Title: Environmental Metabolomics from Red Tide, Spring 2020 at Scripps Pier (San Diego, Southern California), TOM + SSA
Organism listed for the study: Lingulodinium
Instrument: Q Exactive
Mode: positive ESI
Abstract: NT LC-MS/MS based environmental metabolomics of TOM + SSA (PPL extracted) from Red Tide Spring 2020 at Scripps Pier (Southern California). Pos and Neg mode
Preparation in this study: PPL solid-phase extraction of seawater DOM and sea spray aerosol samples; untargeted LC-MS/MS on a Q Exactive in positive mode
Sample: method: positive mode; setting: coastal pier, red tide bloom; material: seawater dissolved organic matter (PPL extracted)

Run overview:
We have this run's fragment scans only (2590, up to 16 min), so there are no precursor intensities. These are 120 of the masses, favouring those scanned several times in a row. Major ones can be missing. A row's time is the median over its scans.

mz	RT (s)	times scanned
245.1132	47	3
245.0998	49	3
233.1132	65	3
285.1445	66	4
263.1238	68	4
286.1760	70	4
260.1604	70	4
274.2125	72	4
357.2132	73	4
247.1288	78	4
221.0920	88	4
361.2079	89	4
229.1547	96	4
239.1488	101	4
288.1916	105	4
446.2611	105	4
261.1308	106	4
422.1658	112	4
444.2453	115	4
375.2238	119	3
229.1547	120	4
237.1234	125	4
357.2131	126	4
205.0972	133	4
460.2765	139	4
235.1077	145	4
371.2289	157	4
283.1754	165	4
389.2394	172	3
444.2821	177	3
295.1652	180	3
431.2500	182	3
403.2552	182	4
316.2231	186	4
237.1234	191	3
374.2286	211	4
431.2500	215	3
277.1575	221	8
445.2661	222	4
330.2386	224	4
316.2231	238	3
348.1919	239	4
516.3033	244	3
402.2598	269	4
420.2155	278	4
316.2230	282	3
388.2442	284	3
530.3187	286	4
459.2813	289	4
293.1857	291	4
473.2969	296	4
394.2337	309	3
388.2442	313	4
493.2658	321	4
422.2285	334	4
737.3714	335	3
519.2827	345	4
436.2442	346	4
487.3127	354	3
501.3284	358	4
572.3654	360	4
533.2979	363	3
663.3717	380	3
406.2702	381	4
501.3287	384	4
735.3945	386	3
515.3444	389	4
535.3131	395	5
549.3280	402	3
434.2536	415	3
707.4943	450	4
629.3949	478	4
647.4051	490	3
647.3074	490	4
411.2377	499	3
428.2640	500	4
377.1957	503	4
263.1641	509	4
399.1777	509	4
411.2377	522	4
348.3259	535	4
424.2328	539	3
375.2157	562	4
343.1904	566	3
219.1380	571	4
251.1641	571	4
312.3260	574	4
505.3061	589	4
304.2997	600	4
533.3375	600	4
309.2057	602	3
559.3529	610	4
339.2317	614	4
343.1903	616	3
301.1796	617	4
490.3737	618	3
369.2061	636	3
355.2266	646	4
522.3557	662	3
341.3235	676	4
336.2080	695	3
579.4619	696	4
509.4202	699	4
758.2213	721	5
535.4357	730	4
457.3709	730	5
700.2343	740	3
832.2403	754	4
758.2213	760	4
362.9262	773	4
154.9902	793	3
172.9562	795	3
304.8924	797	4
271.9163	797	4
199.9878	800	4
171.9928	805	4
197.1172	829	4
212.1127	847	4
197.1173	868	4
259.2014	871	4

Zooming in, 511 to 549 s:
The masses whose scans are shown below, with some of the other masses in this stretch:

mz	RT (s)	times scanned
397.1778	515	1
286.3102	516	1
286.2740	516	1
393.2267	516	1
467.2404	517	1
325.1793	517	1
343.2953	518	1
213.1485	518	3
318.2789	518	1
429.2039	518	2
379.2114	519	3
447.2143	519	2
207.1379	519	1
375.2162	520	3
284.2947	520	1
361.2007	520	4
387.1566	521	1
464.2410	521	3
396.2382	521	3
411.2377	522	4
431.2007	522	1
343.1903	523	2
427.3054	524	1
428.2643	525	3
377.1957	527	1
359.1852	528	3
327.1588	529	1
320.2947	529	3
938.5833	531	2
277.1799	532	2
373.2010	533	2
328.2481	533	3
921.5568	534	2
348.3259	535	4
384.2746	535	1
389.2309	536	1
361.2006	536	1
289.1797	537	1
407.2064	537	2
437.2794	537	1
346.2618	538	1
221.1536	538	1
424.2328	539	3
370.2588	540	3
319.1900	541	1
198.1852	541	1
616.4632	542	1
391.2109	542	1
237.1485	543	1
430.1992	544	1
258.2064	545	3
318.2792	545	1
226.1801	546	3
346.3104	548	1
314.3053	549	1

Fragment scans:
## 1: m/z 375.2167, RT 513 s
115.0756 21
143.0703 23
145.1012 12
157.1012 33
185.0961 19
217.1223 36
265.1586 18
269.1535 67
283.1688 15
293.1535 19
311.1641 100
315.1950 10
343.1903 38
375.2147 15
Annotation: The ion is C22H31O5+.
Annotated peaks: m/z 115.0756 C6H11O2+; m/z 143.0703 C7H11O3+; m/z 145.1012 C11H13+; m/z 157.1012 C12H13+; m/z 185.0961 C13H13O+; m/z 217.1223 C14H17O2+; m/z 265.1586 C19H21O+; m/z 269.1535 C18H21O2+; m/z 283.1688 C19H23O2+; m/z 293.1535 C20H21O2+; m/z 311.1641 C20H23O3+; m/z 315.1950 C20H27O3+; m/z 343.1903 C21H27O4+; m/z 375.2147 C22H31O5+ (precursor)

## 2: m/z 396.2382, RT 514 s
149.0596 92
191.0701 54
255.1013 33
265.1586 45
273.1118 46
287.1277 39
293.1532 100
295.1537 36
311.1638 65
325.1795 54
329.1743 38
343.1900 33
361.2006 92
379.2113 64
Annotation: C21H34NO6+; most likely C21H30O6 as [M+NH4]+. No structure assigned.
Annotated peaks: m/z 149.0596 C9H9O2+; m/z 191.0701 C11H11O3+; m/z 265.1586 C19H21O+; m/z 293.1532 C20H21O2+; m/z 295.1537 C16H23O5+; m/z 311.1638 C20H23O3+; m/z 325.1795 C21H25O3+; m/z 329.1743 C20H25O4+; m/z 343.1900 C21H27O4+; m/z 361.2006 C21H29O5+; m/z 379.2113 C21H31O6+

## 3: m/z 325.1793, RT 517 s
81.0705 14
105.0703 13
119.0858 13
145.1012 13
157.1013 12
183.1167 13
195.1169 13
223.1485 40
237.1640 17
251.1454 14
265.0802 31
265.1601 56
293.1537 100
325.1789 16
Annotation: Ion formula probably C21H25O3+. Another ion of the same compound would help confirm this.
Annotated peaks: m/z 81.0705 C6H9+; m/z 105.0703 C8H9+; m/z 119.0858 C9H11+; m/z 145.1012 C11H13+; m/z 157.1013 C12H13+; m/z 183.1167 C14H15+; m/z 195.1169 C15H15+; m/z 223.1485 C17H19+; m/z 237.1640 C18H21+; m/z 293.1537 C20H21O2+; m/z 325.1789 C21H25O3+ (precursor)

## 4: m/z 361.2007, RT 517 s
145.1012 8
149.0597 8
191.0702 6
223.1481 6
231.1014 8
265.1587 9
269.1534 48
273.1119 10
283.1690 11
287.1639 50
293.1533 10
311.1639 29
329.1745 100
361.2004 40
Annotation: The ion is C21H29O5+.
Annotated peaks: m/z 145.1012 C11H13+; m/z 149.0597 C9H9O2+; m/z 191.0702 C11H11O3+; m/z 223.1481 C17H19+; m/z 231.1014 C14H15O3+; m/z 265.1587 C19H21O+; m/z 269.1534 C18H21O2+; m/z 273.1119 C16H17O4+; m/z 283.1690 C19H23O2+; m/z 287.1639 C18H23O3+; m/z 293.1533 C20H21O2+; m/z 311.1639 C20H23O3+; m/z 329.1745 C20H25O4+; m/z 361.2004 C21H29O5+ (precursor)

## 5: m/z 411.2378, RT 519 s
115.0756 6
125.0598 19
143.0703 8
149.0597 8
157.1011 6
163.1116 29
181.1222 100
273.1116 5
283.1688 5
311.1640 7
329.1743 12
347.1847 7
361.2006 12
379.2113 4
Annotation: C22H35O7+; most likely C22H34O7 as [M+H]+. No structure assigned.
Annotated peaks: m/z 115.0756 C6H11O2+; m/z 125.0598 C7H9O2+; m/z 143.0703 C7H11O3+; m/z 149.0597 C9H9O2+; m/z 157.1011 C12H13+; m/z 163.1116 C11H15O+; m/z 181.1222 C11H17O2+; m/z 283.1688 C19H23O2+; m/z 311.1640 C20H23O3+; m/z 329.1743 C20H25O4+; m/z 347.1847 C20H27O5+; m/z 361.2006 C21H29O5+; m/z 379.2113 C21H31O6+

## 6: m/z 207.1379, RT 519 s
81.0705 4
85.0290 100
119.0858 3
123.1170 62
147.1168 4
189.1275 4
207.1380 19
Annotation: The ion is C13H19O2+.
Annotated peaks: m/z 81.0705 C6H9+; m/z 85.0290 C4H5O2+; m/z 123.1170 C9H15+; m/z 147.1168 C11H15+; m/z 207.1380 C13H19O2+ (precursor)
Candidates, with the chance of each: CC(O)=CC(=O)C1=C(C)C=CCC1(C)C as [M+H]+ (in silico) (7%); CC(=O)CC(=O)C1=C(C)CC(O)CC1(C)C as [M+H-H2O]+ (3%); not listed (90%)

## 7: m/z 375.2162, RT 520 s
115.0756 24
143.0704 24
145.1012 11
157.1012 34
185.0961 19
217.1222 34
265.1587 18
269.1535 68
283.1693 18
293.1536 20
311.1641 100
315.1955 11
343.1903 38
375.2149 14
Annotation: Elutes with scan 5, and together they fit one molecule, C22H34O7, as [M+H]+ there and [M+H-2H2O]+ here. The ion is then C22H31O5+.
Annotated peaks: m/z 115.0756 C6H11O2+; m/z 143.0704 C7H11O3+; m/z 145.1012 C11H13+; m/z 157.1012 C12H13+; m/z 185.0961 C13H13O+; m/z 217.1222 C14H17O2+; m/z 265.1587 C19H21O+; m/z 269.1535 C18H21O2+; m/z 283.1693 C19H23O2+; m/z 293.1536 C20H21O2+; m/z 311.1641 C20H23O3+; m/z 315.1955 C20H27O3+; m/z 343.1903 C21H27O4+; m/z 375.2149 C22H31O5+ (precursor)

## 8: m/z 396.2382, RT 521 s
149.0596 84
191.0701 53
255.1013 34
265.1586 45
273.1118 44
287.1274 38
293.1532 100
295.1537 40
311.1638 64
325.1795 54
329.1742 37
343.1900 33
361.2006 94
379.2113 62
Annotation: C21H34NO6+; most likely C21H30O6 as [M+NH4]+. No structure assigned.
Annotated peaks: m/z 149.0596 C9H9O2+; m/z 191.0701 C11H11O3+; m/z 265.1586 C19H21O+; m/z 293.1532 C20H21O2+; m/z 295.1537 C16H23O5+; m/z 311.1638 C20H23O3+; m/z 325.1795 C21H25O3+; m/z 329.1742 C20H25O4+; m/z 343.1900 C21H27O4+; m/z 361.2006 C21H29O5+; m/z 379.2113 C21H31O6+

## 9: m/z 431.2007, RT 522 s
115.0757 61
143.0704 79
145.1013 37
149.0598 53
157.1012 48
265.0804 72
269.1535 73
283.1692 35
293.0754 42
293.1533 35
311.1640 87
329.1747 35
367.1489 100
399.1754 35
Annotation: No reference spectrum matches. No formula scored well. Neutral losses: CH4O to 399.1754. By mass alone: 157.1012 C12H13+, 145.1013 C11H13+, 143.0704 C7H11O3+, 115.0757 C6H11O2+.

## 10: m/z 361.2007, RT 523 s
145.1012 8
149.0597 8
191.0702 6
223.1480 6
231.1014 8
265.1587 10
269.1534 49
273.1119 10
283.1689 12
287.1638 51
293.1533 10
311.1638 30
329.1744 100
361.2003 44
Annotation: The ion is C21H29O5+.
Annotated peaks: m/z 145.1012 C11H13+; m/z 149.0597 C9H9O2+; m/z 191.0702 C11H11O3+; m/z 223.1480 C17H19+; m/z 231.1014 C14H15O3+; m/z 265.1587 C19H21O+; m/z 269.1534 C18H21O2+; m/z 273.1119 C16H17O4+; m/z 283.1689 C19H23O2+; m/z 287.1638 C18H23O3+; m/z 293.1533 C20H21O2+; m/z 311.1638 C20H23O3+; m/z 329.1744 C20H25O4+; m/z 361.2003 C21H29O5+ (precursor)

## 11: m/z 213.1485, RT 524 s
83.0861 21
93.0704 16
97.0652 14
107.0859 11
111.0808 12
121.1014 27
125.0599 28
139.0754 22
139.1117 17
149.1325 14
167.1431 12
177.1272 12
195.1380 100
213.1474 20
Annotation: Level 3: related to the [M+H-H2O]+ ion of 3-hydroxylauric acid, CCCCCCCCCC(O)CC(=O)O, with +O -H2 (+13.9793 Da). (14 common, 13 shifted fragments) That gives C12H21O3+. The scaffold is a hypothesis.
Annotated peaks: m/z 83.0861 C6H11+; m/z 93.0704 C7H9+; m/z 97.0652 C6H9O+; m/z 107.0859 C8H11+; m/z 111.0808 C7H11O+; m/z 121.1014 C9H13+; m/z 125.0599 C7H9O2+; m/z 139.0754 C8H11O2+; m/z 139.1117 C9H15O+; m/z 177.1272 C12H17O+; m/z 195.1380 C12H19O2+; m/z 213.1474 C12H21O3+ (precursor)

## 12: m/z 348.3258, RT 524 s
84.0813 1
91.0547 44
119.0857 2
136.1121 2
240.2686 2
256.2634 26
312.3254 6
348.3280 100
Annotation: The ion is C23H42NO+. Likely class: Benzene and substituted derivatives.
Annotated peaks: m/z 91.0547 C7H7+; m/z 119.0857 C9H11+; m/z 136.1121 C9H14N+; m/z 240.2686 C16H34N+; m/z 256.2634 C16H34NO+; m/z 348.3280 C23H42NO+ (precursor)

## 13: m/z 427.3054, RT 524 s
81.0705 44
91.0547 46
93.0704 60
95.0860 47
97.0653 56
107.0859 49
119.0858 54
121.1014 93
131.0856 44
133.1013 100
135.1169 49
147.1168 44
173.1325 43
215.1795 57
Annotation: Ion formula probably C24H43O6+.
Annotated peaks: m/z 81.0705 C6H9+; m/z 91.0547 C7H7+; m/z 93.0704 C7H9+; m/z 95.0860 C7H11+; m/z 97.0653 C6H9O+; m/z 107.0859 C8H11+; m/z 119.0858 C9H11+; m/z 121.1014 C9H13+; m/z 131.0856 C10H11+; m/z 133.1013 C10H13+; m/z 135.1169 C10H15+; m/z 147.1168 C11H15+; m/z 173.1325 C13H17+; m/z 215.1795 C16H23+

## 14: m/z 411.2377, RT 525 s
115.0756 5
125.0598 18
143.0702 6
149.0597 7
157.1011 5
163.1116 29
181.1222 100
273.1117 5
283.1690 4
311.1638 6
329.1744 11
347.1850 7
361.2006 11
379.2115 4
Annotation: C22H35O7+; most likely C22H34O7 as [M+H]+. No structure assigned.
Annotated peaks: m/z 115.0756 C6H11O2+; m/z 125.0598 C7H9O2+; m/z 143.0702 C7H11O3+; m/z 149.0597 C9H9O2+; m/z 157.1011 C12H13+; m/z 163.1116 C11H15O+; m/z 181.1222 C11H17O2+; m/z 283.1690 C19H23O2+; m/z 311.1638 C20H23O3+; m/z 329.1744 C20H25O4+; m/z 347.1850 C20H27O5+; m/z 361.2006 C21H29O5+

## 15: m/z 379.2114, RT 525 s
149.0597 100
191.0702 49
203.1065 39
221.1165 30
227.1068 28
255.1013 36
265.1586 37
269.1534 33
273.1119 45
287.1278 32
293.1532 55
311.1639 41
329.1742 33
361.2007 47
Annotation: Elutes with scan 2, and together they fit one molecule, C21H30O6, as [M+NH4]+ there and [M+H]+ here. That would make the ion C21H31O6+.
Annotated peaks: m/z 149.0597 C9H9O2+; m/z 191.0702 C11H11O3+; m/z 203.1065 C13H15O2+; m/z 221.1165 C13H17O3+; m/z 265.1586 C19H21O+; m/z 269.1534 C18H21O2+; m/z 293.1532 C20H21O2+; m/z 311.1639 C20H23O3+; m/z 329.1742 C20H25O4+; m/z 361.2007 C21H29O5+

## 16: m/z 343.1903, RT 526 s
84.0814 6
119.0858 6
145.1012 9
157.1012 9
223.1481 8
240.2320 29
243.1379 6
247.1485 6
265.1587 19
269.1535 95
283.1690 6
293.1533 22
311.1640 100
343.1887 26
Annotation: Comes out with scan 2, and together they fit one molecule, C21H30O6, as [M+NH4]+ there and [M+H-2H2O]+ here. That would make the ion C21H27O4+.
Annotated peaks: m/z 119.0858 C9H11+; m/z 145.1012 C11H13+; m/z 157.1012 C12H13+; m/z 223.1481 C17H19+; m/z 243.1379 C16H19O2+; m/z 247.1485 C19H19+; m/z 265.1587 C19H21O+; m/z 269.1535 C18H21O2+; m/z 283.1690 C19H23O2+; m/z 293.1533 C20H21O2+; m/z 311.1640 C20H23O3+; m/z 343.1887 C21H27O4+ (precursor)

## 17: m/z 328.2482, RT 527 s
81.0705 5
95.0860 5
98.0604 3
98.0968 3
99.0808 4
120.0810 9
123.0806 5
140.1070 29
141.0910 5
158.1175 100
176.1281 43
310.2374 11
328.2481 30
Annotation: Level 3: C18H33NO4 | [M+H]+ | CC(C)CC1NC(=O)CCCCCCCC(C)OC(=O)CC1O or isomer.
Annotated peaks: m/z 123.0806 C8H11O+; m/z 140.1070 C8H14NO+; m/z 158.1175 C8H16NO2+; m/z 176.1281 C8H18NO3+; m/z 310.2374 C18H32NO3+; m/z 328.2481 C18H34NO4+ (precursor)

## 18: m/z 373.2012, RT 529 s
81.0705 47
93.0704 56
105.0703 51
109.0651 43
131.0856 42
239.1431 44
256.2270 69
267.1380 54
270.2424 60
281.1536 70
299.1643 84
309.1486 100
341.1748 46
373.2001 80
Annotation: The ion is C22H29O5+.
Annotated peaks: m/z 81.0705 C6H9+; m/z 93.0704 C7H9+; m/z 105.0703 C8H9+; m/z 109.0651 C7H9O+; m/z 131.0856 C10H11+; m/z 239.1431 C17H19O+; m/z 267.1380 C18H19O2+; m/z 281.1536 C19H21O2+; m/z 299.1643 C19H23O3+; m/z 309.1486 C20H21O3+; m/z 341.1748 C21H25O4+; m/z 373.2001 C22H29O5+ (precursor)

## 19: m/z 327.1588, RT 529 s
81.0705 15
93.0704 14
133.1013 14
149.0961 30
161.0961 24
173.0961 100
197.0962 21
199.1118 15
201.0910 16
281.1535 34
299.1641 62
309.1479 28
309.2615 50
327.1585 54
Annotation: The ion is C20H23O4+.
Annotated peaks: m/z 81.0705 C6H9+; m/z 93.0704 C7H9+; m/z 133.1013 C10H13+; m/z 149.0961 C10H13O+; m/z 161.0961 C11H13O+; m/z 173.0961 C12H13O+; m/z 197.0962 C14H13O+; m/z 199.1118 C14H15O+; m/z 201.0910 C13H13O2+; m/z 281.1535 C19H21O2+; m/z 299.1641 C19H23O3+; m/z 309.1479 C20H21O3+; m/z 327.1585 C20H23O4+ (precursor)

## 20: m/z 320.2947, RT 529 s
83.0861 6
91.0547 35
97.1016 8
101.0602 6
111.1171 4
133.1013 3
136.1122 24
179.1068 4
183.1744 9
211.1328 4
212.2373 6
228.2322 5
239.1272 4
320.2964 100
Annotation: The ion is C21H38NO+. Likely class: Benzene and substituted derivatives.
Annotated peaks: m/z 83.0861 C6H11+; m/z 91.0547 C7H7+; m/z 97.1016 C7H13+; m/z 111.1171 C8H15+; m/z 133.1013 C10H13+; m/z 136.1122 C9H14N+; m/z 183.1744 C12H23O+; m/z 212.2373 C14H30N+; m/z 228.2322 C14H30NO+; m/z 320.2964 C21H38NO+ (precursor)

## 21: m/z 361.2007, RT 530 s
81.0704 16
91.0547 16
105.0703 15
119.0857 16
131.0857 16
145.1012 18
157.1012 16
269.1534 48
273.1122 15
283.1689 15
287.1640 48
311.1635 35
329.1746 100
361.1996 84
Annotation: The ion is C21H29O5+.
Annotated peaks: m/z 81.0704 C6H9+; m/z 91.0547 C7H7+; m/z 105.0703 C8H9+; m/z 119.0857 C9H11+; m/z 131.0857 C10H11+; m/z 145.1012 C11H13+; m/z 157.1012 C12H13+; m/z 269.1534 C18H21O2+; m/z 273.1122 C16H17O4+; m/z 283.1689 C19H23O2+; m/z 287.1640 C18H23O3+; m/z 311.1635 C20H23O3+; m/z 329.1746 C20H25O4+; m/z 361.1996 C21H29O5+ (precursor)

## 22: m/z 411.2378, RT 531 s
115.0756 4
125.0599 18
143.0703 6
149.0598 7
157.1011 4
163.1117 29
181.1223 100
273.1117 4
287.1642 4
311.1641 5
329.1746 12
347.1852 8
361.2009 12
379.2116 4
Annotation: The ion is C22H35O7+.
Annotated peaks: m/z 125.0599 C7H9O2+; m/z 143.0703 C7H11O3+; m/z 149.0598 C9H9O2+; m/z 157.1011 C12H13+; m/z 163.1117 C11H15O+; m/z 181.1223 C11H17O2+; m/z 311.1641 C20H23O3+; m/z 329.1746 C20H25O4+; m/z 347.1852 C20H27O5+; m/z 361.2009 C21H29O5+

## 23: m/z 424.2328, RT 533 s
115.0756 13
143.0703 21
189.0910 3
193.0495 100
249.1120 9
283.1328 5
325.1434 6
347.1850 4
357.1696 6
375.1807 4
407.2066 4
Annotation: C22H34NO7+; most likely C22H30O7 as [M+NH4]+. No structure assigned.
Annotated peaks: m/z 115.0756 C6H11O2+; m/z 143.0703 C7H11O3+; m/z 193.0495 C10H9O4+; m/z 249.1120 C14H17O4+; m/z 325.1434 C20H21O4+; m/z 357.1696 C21H25O5+; m/z 375.1807 C21H27O6+

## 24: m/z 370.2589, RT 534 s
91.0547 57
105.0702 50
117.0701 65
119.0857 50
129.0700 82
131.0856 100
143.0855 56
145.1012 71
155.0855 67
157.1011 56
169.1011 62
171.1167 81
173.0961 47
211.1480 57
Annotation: C20H36NO5+; most likely C20H32O5 as [M+NH4]+. No structure assigned.
Annotated peaks: m/z 91.0547 C7H7+; m/z 105.0702 C8H9+; m/z 117.0701 C9H9+; m/z 119.0857 C9H11+; m/z 129.0700 C10H9+; m/z 131.0856 C10H11+; m/z 143.0855 C11H11+; m/z 145.1012 C11H13+; m/z 155.0855 C12H11+; m/z 157.1011 C12H13+; m/z 169.1011 C13H13+; m/z 171.1167 C13H15+; m/z 173.0961 C12H13O+

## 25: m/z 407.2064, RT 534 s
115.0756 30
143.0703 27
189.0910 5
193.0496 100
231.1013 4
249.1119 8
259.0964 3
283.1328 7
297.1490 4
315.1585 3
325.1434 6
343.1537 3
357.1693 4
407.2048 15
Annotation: Comes out with scan 23, and the two masses fit one molecule, C22H30O7, as [M+NH4]+ there and [M+H]+ here. The ion is then C22H31O7+.
Annotated peaks: m/z 115.0756 C6H11O2+; m/z 143.0703 C7H11O3+; m/z 189.0910 C12H13O2+; m/z 193.0496 C10H9O4+; m/z 231.1013 C14H15O3+; m/z 249.1119 C14H17O4+; m/z 325.1434 C20H21O4+; m/z 357.1693 C21H25O5+; m/z 407.2048 C22H31O7+ (precursor)

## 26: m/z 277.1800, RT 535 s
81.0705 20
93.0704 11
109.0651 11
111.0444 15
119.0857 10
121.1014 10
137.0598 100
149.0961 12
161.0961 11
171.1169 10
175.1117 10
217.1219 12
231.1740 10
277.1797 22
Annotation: The ion is C17H25O3+.
Annotated peaks: m/z 81.0705 C6H9+; m/z 93.0704 C7H9+; m/z 109.0651 C7H9O+; m/z 111.0444 C6H7O2+; m/z 119.0857 C9H11+; m/z 121.1014 C9H13+; m/z 137.0598 C8H9O2+; m/z 149.0961 C10H13O+; m/z 161.0961 C11H13O+; m/z 171.1169 C13H15+; m/z 175.1117 C12H15O+; m/z 217.1219 C14H17O2+; m/z 231.1740 C16H23O+; m/z 277.1797 C17H25O3+ (precursor)

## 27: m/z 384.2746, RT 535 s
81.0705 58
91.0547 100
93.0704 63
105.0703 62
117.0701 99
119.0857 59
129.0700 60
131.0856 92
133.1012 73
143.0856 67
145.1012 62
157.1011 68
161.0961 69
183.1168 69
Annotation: C21H38NO5+; most likely C21H34O5 as [M+NH4]+. No structure assigned.
Annotated peaks: m/z 81.0705 C6H9+; m/z 91.0547 C7H7+; m/z 93.0704 C7H9+; m/z 105.0703 C8H9+; m/z 117.0701 C9H9+; m/z 119.0857 C9H11+; m/z 129.0700 C10H9+; m/z 131.0856 C10H11+; m/z 133.1012 C10H13+; m/z 143.0856 C11H11+; m/z 145.1012 C11H13+; m/z 157.1011 C12H13+; m/z 161.0961 C11H13O+; m/z 183.1168 C14H15+

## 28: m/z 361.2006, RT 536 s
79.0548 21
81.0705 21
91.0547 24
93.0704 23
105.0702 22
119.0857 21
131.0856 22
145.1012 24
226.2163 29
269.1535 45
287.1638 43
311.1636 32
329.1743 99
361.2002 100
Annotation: The ion is C21H29O5+.
Annotated peaks: m/z 79.0548 C6H7+; m/z 81.0705 C6H9+; m/z 91.0547 C7H7+; m/z 93.0704 C7H9+; m/z 105.0702 C8H9+; m/z 119.0857 C9H11+; m/z 131.0856 C10H11+; m/z 145.1012 C11H13+; m/z 269.1535 C18H21O2+; m/z 287.1638 C18H23O3+; m/z 311.1636 C20H23O3+; m/z 329.1743 C20H25O4+; m/z 361.2002 C21H29O5+ (precursor)

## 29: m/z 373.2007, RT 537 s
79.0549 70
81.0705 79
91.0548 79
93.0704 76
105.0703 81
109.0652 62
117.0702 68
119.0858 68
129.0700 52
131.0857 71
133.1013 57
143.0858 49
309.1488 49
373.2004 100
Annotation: The ion is C22H29O5+.
Annotated peaks: m/z 79.0549 C6H7+; m/z 81.0705 C6H9+; m/z 91.0548 C7H7+; m/z 93.0704 C7H9+; m/z 105.0703 C8H9+; m/z 109.0652 C7H9O+; m/z 117.0702 C9H9+; m/z 119.0858 C9H11+; m/z 129.0700 C10H9+; m/z 131.0857 C10H11+; m/z 133.1013 C10H13+; m/z 143.0858 C11H11+; m/z 309.1488 C20H21O3+; m/z 373.2004 C22H29O5+ (precursor)

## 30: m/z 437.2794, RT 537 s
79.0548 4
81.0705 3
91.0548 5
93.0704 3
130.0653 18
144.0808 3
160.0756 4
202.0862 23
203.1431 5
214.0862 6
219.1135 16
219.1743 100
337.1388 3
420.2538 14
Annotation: Ion formula probably C27H37N2O3+.
Annotated peaks: m/z 79.0548 C6H7+; m/z 91.0548 C7H7+; m/z 130.0653 C9H8N+; m/z 160.0756 C10H10NO+; m/z 202.0862 C12H12NO2+; m/z 203.1431 C14H19O+; m/z 214.0862 C13H12NO2+; m/z 219.1135 C12H15N2O2+; m/z 219.1743 C15H23O+; m/z 420.2538 C27H34NO3+

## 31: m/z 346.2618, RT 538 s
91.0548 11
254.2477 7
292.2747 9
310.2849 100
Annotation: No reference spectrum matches. Formula candidates: C18H37ClN3O+ 0.13. Neutral losses: HCl to 310.2849. By mass alone: 91.0548 C7H7+.

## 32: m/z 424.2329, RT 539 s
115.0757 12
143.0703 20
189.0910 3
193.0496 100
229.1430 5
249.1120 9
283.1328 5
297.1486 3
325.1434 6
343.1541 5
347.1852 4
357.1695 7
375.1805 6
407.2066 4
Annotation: C22H34NO7+; most likely C22H30O7 as [M+NH4]+. No structure assigned.
Annotated peaks: m/z 115.0757 C6H11O2+; m/z 143.0703 C7H11O3+; m/z 193.0496 C10H9O4+; m/z 229.1430 C12H21O4+; m/z 249.1120 C14H17O4+; m/z 325.1434 C20H21O4+; m/z 343.1541 C20H23O5+; m/z 357.1695 C21H25O5+; m/z 375.1805 C21H27O6+; m/z 407.2066 C22H31O7+

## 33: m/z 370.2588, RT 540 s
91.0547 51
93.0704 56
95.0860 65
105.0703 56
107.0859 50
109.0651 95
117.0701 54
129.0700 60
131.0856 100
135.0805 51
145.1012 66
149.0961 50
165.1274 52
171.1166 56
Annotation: The ion is C20H36NO5+.
Annotated peaks: m/z 91.0547 C7H7+; m/z 93.0704 C7H9+; m/z 95.0860 C7H11+; m/z 105.0703 C8H9+; m/z 107.0859 C8H11+; m/z 109.0651 C7H9O+; m/z 117.0701 C9H9+; m/z 129.0700 C10H9+; m/z 131.0856 C10H11+; m/z 135.0805 C9H11O+; m/z 145.1012 C11H13+; m/z 149.0961 C10H13O+; m/z 165.1274 C11H17O+; m/z 171.1166 C13H15+

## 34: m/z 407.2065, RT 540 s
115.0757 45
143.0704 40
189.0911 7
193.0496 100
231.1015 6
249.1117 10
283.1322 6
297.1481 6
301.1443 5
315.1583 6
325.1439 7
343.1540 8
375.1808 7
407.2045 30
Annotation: Appears at about the same time as scan 23, and together they fit one molecule, C22H30O7, as [M+NH4]+ there and [M+H]+ here. So this ion is probably C22H31O7+.
Annotated peaks: m/z 115.0757 C6H11O2+; m/z 143.0704 C7H11O3+; m/z 189.0911 C12H13O2+; m/z 193.0496 C10H9O4+; m/z 231.1015 C14H15O3+; m/z 249.1117 C14H17O4+; m/z 297.1481 C19H21O3+; m/z 301.1443 C18H21O4+; m/z 315.1583 C19H23O4+; m/z 325.1439 C20H21O4+; m/z 343.1540 C20H23O5+; m/z 375.1808 C21H27O6+; m/z 407.2045 C22H31O7+ (precursor)

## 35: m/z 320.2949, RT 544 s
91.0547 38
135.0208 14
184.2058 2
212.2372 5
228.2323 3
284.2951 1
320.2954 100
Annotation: The ion is C21H38NO+. Likely class: Benzene and substituted derivatives.
Annotated peaks: m/z 91.0547 C7H7+; m/z 184.2058 C12H26N+; m/z 212.2372 C14H30N+; m/z 228.2323 C14H30NO+; m/z 320.2954 C21H38NO+ (precursor)
Candidates for C21H38NO [M]+, with the chance of each: benzyl-(2-hydroxydodecyl)-dimethylazanium, CCCCCCCCCCC(O)C[N+](C)(C)Cc1ccccc1 (18%); benzyl-(12-hydroxydodecyl)-dimethylazanium, C[N+](C)(CCCCCCCCCCCCO)Cc1ccccc1 (12%); benzyl-(11-hydroxydodecyl)-dimethylazanium, CC(O)CCCCCCCCCC[N+](C)(C)Cc1ccccc1 (5%); not listed (65%)

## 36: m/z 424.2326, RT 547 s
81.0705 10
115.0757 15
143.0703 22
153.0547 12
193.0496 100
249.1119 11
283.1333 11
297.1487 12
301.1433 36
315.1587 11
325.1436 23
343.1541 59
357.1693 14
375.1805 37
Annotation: C22H34NO7+; most likely C22H30O7 as [M+NH4]+. No structure assigned.
Annotated peaks: m/z 81.0705 C6H9+; m/z 115.0757 C6H11O2+; m/z 143.0703 C7H11O3+; m/z 153.0547 C8H9O3+; m/z 193.0496 C10H9O4+; m/z 249.1119 C14H17O4+; m/z 297.1487 C19H21O3+; m/z 315.1587 C19H23O4+; m/z 325.1436 C20H21O4+; m/z 343.1541 C20H23O5+; m/z 357.1693 C21H25O5+; m/z 375.1805 C21H27O6+

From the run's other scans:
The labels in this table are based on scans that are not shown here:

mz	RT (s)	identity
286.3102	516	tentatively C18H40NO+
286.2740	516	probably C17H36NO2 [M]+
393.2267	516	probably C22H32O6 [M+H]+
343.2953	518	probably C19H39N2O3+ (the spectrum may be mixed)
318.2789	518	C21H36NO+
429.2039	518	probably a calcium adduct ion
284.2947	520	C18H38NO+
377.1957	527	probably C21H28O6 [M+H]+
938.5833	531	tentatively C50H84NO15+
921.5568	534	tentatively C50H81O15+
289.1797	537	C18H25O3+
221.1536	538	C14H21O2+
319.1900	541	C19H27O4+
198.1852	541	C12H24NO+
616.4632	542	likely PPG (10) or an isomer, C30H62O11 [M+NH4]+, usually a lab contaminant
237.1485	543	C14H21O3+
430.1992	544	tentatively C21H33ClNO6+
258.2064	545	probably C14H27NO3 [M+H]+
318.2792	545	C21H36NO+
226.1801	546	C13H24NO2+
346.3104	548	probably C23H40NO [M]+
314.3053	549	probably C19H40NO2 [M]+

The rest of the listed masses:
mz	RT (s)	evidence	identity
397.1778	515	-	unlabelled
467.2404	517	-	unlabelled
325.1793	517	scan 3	tentatively C21H25O3+
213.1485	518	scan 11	C12H21O3+
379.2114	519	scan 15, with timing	probably [M+H]+ of the molecule that gives 396.2382 (C21H30O6)
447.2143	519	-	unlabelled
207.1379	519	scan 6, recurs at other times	C13H19O2+ (perhaps background, or a peak's tail)
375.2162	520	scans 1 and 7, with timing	probably [M+H-2H2O]+ of the molecule that gives 411.2377 (C22H34O7)
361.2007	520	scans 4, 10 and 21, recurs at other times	C21H29O5+ (perhaps background, or a peak's tail)
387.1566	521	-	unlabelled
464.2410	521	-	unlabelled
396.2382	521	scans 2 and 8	probably C21H30O6 [M+NH4]+
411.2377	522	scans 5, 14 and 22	probably C22H34O7 [M+H]+
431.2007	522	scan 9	unlabelled
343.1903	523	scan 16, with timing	probably [M+H-2H2O]+ of the molecule that gives 396.2382 (C21H30O6)
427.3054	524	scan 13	tentatively C24H43O6+
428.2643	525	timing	probably [M+NH4]+ of the molecule that gives 411.2377 (C22H34O7)
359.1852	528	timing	probably [M+H-H2O]+ of the molecule that gives 377.1957 (C21H28O6)
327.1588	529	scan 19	C20H23O4+
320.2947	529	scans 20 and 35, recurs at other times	C21H38NO+ (perhaps background, or a peak's tail)
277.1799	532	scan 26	C17H25O3+
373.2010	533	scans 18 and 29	C22H29O5+
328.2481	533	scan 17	tentatively CC(C)CC1NC(=O)CCCCCCCC(C)OC(=O)CC1O or an isomer, C18H33NO4 [M+H]+
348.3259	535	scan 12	C23H42NO+
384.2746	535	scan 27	probably C21H34O5 [M+NH4]+
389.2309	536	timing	probably [M+Na]+ of the molecule that gives 384.2746 (C21H34O5)
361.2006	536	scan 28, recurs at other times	C21H29O5+ (perhaps background, or a peak's tail)
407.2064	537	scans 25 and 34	probably C22H30O7 [M+H]+
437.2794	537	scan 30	tentatively C27H37N2O3+
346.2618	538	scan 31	unlabelled
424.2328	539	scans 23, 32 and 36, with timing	probably [M+NH4]+ of the molecule that gives 407.2064 (C22H30O7)
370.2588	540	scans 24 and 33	probably C20H32O5 [M+NH4]+
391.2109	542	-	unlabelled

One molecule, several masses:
- At 521 s, 3 masses probably come from one molecule, C21H30O6: 396.2382 [M+NH4]+, 379.2114 [M+H]+ and 343.1903 [M+H-2H2O]+.
- At 522 s, 3 masses probably come from one molecule, C22H34O7: 411.2377 [M+H]+, 428.2643 [M+NH4]+ and 375.2162 [M+H-2H2O]+.
- At 527 s, 2 masses probably come from one molecule, C21H28O6: 377.1957 [M+H]+ and 359.1852 [M+H-H2O]+.
- At 535 s, 2 masses probably come from one molecule, C21H34O5: 384.2746 [M+NH4]+ and 389.2309 [M+Na]+.
- At 537 s, 2 masses probably come from one molecule, C22H30O7: 407.2064 [M+H]+ and 424.2328 [M+NH4]+.